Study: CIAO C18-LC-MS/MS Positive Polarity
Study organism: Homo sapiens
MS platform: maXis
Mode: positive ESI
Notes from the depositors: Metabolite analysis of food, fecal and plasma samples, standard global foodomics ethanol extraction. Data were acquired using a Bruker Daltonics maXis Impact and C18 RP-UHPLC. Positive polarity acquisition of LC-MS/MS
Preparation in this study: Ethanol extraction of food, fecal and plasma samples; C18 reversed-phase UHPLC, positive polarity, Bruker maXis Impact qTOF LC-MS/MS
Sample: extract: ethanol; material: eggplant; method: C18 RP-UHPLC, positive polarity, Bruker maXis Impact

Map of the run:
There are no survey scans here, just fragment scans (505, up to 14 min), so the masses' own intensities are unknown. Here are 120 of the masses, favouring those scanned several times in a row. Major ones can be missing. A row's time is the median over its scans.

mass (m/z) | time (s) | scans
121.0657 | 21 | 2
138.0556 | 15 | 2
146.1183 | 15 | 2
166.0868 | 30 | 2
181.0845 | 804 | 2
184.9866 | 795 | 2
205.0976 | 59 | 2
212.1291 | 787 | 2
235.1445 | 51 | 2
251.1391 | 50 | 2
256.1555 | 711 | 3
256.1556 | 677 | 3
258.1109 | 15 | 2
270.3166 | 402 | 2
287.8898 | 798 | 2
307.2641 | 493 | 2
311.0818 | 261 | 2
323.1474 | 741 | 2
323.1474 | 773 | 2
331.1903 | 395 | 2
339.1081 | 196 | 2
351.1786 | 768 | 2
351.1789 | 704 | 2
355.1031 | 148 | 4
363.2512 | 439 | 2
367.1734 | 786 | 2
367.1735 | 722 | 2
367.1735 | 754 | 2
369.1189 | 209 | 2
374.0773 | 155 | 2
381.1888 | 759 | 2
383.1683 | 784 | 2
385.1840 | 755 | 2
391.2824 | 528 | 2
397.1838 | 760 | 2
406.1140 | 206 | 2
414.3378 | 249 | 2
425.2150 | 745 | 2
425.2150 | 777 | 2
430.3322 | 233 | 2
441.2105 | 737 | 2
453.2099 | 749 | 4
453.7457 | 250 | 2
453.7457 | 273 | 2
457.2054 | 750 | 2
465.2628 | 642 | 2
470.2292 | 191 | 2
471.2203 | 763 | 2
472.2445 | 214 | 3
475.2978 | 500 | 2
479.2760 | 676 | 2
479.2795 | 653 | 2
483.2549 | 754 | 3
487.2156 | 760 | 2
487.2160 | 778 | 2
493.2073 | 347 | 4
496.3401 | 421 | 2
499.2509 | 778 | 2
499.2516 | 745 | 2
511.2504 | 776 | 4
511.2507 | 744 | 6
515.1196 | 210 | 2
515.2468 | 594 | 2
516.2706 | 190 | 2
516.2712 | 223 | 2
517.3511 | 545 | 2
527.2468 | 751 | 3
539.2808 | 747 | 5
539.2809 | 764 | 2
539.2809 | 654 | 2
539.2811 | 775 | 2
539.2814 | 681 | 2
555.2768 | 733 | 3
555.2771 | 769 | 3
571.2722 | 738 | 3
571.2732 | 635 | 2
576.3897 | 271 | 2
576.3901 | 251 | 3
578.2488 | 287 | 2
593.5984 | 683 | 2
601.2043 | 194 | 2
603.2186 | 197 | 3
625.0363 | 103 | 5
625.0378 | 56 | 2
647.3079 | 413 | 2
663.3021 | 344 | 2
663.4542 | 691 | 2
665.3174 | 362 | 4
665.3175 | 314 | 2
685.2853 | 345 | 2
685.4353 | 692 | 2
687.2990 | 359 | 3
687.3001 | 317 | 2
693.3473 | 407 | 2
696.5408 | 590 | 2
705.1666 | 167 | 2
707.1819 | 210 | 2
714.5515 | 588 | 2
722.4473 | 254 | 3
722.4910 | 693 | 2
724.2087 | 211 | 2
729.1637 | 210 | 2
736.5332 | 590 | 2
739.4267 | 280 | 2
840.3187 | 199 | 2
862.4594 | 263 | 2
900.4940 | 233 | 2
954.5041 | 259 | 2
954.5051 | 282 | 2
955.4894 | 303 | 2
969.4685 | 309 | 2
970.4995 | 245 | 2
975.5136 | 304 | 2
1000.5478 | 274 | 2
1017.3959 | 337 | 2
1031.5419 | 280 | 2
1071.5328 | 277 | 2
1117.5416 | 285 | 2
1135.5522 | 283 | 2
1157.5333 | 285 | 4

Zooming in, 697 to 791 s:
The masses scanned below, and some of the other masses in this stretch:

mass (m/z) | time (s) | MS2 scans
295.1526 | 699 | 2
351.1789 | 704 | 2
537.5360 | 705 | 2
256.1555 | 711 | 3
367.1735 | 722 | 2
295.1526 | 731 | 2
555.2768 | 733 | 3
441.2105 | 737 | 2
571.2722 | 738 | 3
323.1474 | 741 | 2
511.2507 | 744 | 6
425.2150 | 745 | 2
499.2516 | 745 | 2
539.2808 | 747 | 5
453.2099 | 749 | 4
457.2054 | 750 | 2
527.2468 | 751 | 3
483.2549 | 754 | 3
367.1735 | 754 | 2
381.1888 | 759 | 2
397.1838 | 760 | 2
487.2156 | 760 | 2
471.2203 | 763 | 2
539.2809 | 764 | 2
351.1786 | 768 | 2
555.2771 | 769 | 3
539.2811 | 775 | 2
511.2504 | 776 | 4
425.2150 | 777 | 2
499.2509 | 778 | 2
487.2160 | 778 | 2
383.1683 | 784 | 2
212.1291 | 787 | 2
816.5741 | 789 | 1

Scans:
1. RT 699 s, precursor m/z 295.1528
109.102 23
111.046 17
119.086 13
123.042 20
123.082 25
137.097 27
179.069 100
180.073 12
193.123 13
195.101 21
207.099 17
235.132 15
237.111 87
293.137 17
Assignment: Ion formula probably C14H24NaO5+. A better scan would help confirm this. Confidence 0.73.
Chance of each structure for C14H24O5 [M+Na]+:
- 1,2-bis[(4S)-2,2-dimethyl-1,3-dioxolan-4-yl]but-3-en-2-ol, C=CC(O)(CC1COC(C)(C)O1)C1COC(C)(C)O1, p=0.10
- something else, p=0.90
Fragment ions:
- 109.102 C8H13+ (loss of C6H11NaO5)
- 111.046 C6H7O2+ (loss of C8H17NaO3)
- 119.086 C9H11+
- 123.082 C8H11O+ (loss of C6H13NaO4)
- 137.097 C9H13O+ (loss of C5H11NaO4)
- 179.069 C8H12NaO3+ (loss of C6H12O2)
- 207.099 C10H16NaO3+ (loss of C4H8O2)
- 235.132 C12H20NaO3+ (loss of C2H4O2)

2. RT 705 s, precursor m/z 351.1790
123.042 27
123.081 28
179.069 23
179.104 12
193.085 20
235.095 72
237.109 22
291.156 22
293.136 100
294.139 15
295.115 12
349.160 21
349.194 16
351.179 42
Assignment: Likely formula C17H28O6 ([M+Na]+, ion C17H28NaO6+). Confidence 0.82.
Fragment ions:
- 123.081 C8H11O+
- 179.069 C8H12NaO3+ (loss of C9H16O3)
- 179.104 C9H16NaO2+ (loss of C8H12O4)
- 235.095 C11H16NaO4+ (loss of C6H12O2)
- 291.156 C15H24NaO4+ (loss of C2H4O2)
- 293.136 C14H22NaO5+ (loss of C3H6O)
- 295.115 C13H20NaO6+ (loss of C4H8)
- 351.179 precursor

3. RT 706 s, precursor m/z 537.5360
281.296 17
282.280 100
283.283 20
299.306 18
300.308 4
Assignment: [M+H]+ of C34H68N2O2; a weak lead is N-[2-(hexadecanoylamino)ethyl]hexadecanamide, CCCCCCCCCCCCCCCC(=O)NCCNC(=O)CCCCCCCCCCCCCCC or something close to it. Confidence 0.68. Likely class: Fatty Acyls.
Fragment ions:
- 281.296 C18H37N2+
- 282.280 C18H36NO+
- 299.306 C18H39N2O+

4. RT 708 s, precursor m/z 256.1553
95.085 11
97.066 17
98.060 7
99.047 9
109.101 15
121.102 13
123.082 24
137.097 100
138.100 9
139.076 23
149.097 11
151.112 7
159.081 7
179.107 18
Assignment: Composition C13H22NO4+; not identified further. Confidence 0.97.
Fragment ions:
- 95.085 C7H11+ (loss of C6H11NO4)
- 97.066 C6H9O+ (loss of C7H13NO3)
- 98.060 C5H8NO+ (loss of C8H14O3)
- 109.101 C8H13+ (loss of C5H9NO4)
- 121.102 C9H13+ (loss of C4H9NO4)
- 123.082 C8H11O+ (loss of C5H11NO3)
- 137.097 C9H13O+ (loss of C4H9NO3)
- 139.076 C8H11O2+ (loss of C5H11NO2)
- 149.097 C10H13O+ (loss of C3H9NO3)
- 151.112 C10H15O+ (loss of C3H7NO3)
- 159.081 C11H11O+
- 179.107 C11H15O2+ (loss of C2H7NO2)

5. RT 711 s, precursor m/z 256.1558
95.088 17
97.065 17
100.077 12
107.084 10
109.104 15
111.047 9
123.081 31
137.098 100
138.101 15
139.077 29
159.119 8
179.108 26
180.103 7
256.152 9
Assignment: Composition C13H22NO4+; not identified further. Confidence 0.97.
Fragment ions:
- 97.065 C6H9O+ (loss of C7H13NO3)
- 100.077 C5H10NO+ (loss of C8H12O3)
- 123.081 C8H11O+ (loss of C5H11NO3)
- 137.098 C9H13O+ (loss of C4H9NO3)
- 139.077 C8H11O2+ (loss of C5H11NO2)
- 159.119 C12H15+
- 179.108 C11H15O2+ (loss of C2H7NO2)
- 180.103 C10H14NO2+ (loss of C3H8O2)

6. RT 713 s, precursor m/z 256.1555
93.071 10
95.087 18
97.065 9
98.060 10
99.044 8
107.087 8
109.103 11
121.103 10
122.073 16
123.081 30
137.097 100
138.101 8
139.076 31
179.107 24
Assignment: Composition C13H22NO4+; not identified further. Confidence 0.97.
Fragment ions:
- 93.071 C7H9+ (loss of C6H13NO4)
- 95.087 C7H11+ (loss of C6H11NO4)
- 97.065 C6H9O+ (loss of C7H13NO3)
- 98.060 C5H8NO+ (loss of C8H14O3)
- 99.044 C5H7O2+ (loss of C8H15NO2)
- 107.087 C8H11+ (loss of C5H11NO4)
- 109.103 C8H13+ (loss of C5H9NO4)
- 121.103 C9H13+ (loss of C4H9NO4)
- 123.081 C8H11O+ (loss of C5H11NO3)
- 137.097 C9H13O+ (loss of C4H9NO3)
- 139.076 C8H11O2+ (loss of C5H11NO2)
- 179.107 C11H15O2+ (loss of C2H7NO2)

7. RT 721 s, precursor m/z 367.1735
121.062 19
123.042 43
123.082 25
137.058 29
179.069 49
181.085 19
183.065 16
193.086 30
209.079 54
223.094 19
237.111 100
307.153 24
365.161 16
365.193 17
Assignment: Ion formula probably C17H28NaO7+. The call may need more than this one scan. Confidence 0.70.
Fragment ions:
- 121.062 C6H10NaO+
- 123.082 C8H11O+
- 137.058 C6H10NaO2+
- 179.069 C8H12NaO3+ (loss of C9H16O4)
- 181.085 C8H14NaO3+ (loss of C9H14O4)
- 209.079 C9H14NaO4+ (loss of C8H14O3)
- 223.094 C10H16NaO4+ (loss of C7H12O3)
- 307.153 C15H24NaO5+ (loss of C2H4O2)

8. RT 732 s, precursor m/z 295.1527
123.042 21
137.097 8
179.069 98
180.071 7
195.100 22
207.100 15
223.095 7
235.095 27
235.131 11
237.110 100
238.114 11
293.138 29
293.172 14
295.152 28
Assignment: Ion formula probably C14H24NaO5+. Confidence 0.80.
Chance of each structure for C14H24O5 [M+Na]+:
- 1,2-bis[(4S)-2,2-dimethyl-1,3-dioxolan-4-yl]but-3-en-2-ol, C=CC(O)(CC1COC(C)(C)O1)C1COC(C)(C)O1, p=0.16
- something else, p=0.84
Fragment ions:
- 137.097 C9H13O+ (loss of C5H11NaO4)
- 179.069 C8H12NaO3+ (loss of C6H12O2)
- 195.100 C9H16NaO3+ (loss of C5H8O2)
- 207.100 C10H16NaO3+ (loss of C4H8O2)
- 223.095 C10H16NaO4+ (loss of C4H8O)
- 235.095 C11H16NaO4+ (loss of C3H8O)
- 235.131 C12H20NaO3+ (loss of C2H4O2)
- 295.152 precursor

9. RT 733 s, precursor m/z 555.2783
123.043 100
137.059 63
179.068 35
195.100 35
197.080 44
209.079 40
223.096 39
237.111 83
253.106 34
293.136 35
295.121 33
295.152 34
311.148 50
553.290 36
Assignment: Formula candidates: C26H44NaO11+ 0.11.

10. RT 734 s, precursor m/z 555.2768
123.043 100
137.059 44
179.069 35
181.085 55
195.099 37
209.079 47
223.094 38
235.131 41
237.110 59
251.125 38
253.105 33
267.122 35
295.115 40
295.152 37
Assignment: Formula candidates: C26H44NaO11+ 0.09.

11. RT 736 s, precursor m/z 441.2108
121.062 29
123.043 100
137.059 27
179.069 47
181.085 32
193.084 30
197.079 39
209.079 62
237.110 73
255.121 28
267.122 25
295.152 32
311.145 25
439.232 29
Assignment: Likely formula C20H34O9 ([M+Na]+, ion C20H34NaO9+). A better scan would help confirm this. Confidence 0.81.
Fragment ions:
- 121.062 C6H10NaO+
- 137.059 C6H10NaO2+
- 179.069 C8H12NaO3+
- 181.085 C8H14NaO3+
- 193.084 C9H14NaO3+
- 197.079 C8H14NaO4+
- 209.079 C9H14NaO4+
- 255.121 C11H20NaO5+ (loss of C9H14O4)
- 295.152 C14H24NaO5+ (loss of C6H10O4)
- 311.145 C14H24NaO6+ (loss of C6H10O3)

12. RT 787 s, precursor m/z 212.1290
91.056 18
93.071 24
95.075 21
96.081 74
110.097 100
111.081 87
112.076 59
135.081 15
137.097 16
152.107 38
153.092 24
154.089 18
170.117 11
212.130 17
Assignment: Composition C11H18NO3+; not identified further. Confidence 0.99.
Fragment ions:
- 91.056 C7H7+ (loss of C4H11NO3)
- 93.071 C7H9+ (loss of C4H9NO3)
- 96.081 C6H10N+ (loss of C5H8O3)
- 110.097 C7H12N+ (loss of C4H6O3)
- 111.081 C7H11O+ (loss of C4H7NO2)
- 112.076 C6H10NO+ (loss of C5H8O2)
- 135.081 C9H11O+ (loss of C2H7NO2)
- 137.097 C9H13O+ (loss of C2H5NO2)
- 152.107 C9H14NO+ (loss of C2H4O2)
- 153.092 C9H13O2+ (loss of C2H5NO)
- 212.130 precursor

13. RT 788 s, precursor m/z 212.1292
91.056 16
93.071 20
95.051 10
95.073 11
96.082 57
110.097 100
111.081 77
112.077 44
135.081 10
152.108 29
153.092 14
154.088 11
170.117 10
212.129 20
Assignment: Composition C11H18NO3+; not identified further. Confidence 0.99.
Fragment ions:
- 91.056 C7H7+ (loss of C4H11NO3)
- 93.071 C7H9+ (loss of C4H9NO3)
- 95.051 C6H7O+ (loss of C5H11NO2)
- 96.082 C6H10N+ (loss of C5H8O3)
- 110.097 C7H12N+ (loss of C4H6O3)
- 111.081 C7H11O+ (loss of C4H7NO2)
- 112.077 C6H10NO+ (loss of C5H8O2)
- 135.081 C9H11O+ (loss of C2H7NO2)
- 152.108 C9H14NO+ (loss of C2H4O2)
- 153.092 C9H13O2+ (loss of C2H5NO)
- 154.088 C8H12NO2+ (loss of C3H6O)
- 170.117 C9H16NO2+ (loss of C2H2O)
- 212.129 precursor

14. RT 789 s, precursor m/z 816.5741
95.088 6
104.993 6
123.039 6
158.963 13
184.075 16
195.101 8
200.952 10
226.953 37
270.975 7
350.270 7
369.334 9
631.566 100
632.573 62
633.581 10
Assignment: [M+H]+ of PS 38:2, C44H82NO10P (rule-based lipid annotation).
Fragment ions:
- 195.101 C11H15O3+
- 350.270 C21H36NO3+
- 632.573 C37H79NO4P+ (loss of C7H4O6)

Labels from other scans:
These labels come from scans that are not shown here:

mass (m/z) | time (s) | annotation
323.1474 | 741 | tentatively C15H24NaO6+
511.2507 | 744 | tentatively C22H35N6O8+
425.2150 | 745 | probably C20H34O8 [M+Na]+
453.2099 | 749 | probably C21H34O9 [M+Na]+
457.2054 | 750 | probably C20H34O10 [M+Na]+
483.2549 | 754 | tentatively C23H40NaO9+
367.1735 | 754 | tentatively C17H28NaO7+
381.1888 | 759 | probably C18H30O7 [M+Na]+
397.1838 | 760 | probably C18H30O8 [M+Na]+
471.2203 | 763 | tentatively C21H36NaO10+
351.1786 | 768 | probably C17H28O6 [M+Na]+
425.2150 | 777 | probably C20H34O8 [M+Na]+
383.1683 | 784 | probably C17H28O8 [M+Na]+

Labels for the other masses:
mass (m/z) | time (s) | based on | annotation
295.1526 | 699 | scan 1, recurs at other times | tentatively C14H24NaO5+ (perhaps background, or a peak's tail)
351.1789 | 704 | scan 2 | probably C17H28O6 [M+Na]+
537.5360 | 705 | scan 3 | tentatively N-[2-(hexadecanoylamino)ethyl]hexadecanamide or an isomer, C34H68N2O2 [M+H]+, usually a lab contaminant
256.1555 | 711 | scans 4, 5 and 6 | C13H22NO4+
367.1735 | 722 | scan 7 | tentatively C17H28NaO7+
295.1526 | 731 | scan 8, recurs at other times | tentatively C14H24NaO5+ (perhaps background, or a peak's tail)
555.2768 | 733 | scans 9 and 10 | unlabelled
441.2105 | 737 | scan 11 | probably C20H34O9 [M+Na]+
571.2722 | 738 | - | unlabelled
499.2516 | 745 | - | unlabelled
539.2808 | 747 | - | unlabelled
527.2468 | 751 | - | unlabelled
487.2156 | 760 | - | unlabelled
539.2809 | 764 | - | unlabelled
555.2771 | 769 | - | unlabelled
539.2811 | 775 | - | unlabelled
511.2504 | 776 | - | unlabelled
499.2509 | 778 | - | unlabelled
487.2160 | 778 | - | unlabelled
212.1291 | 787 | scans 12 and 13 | C11H18NO3+
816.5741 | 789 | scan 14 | PS 38:2, C44H82NO10P [M+H]+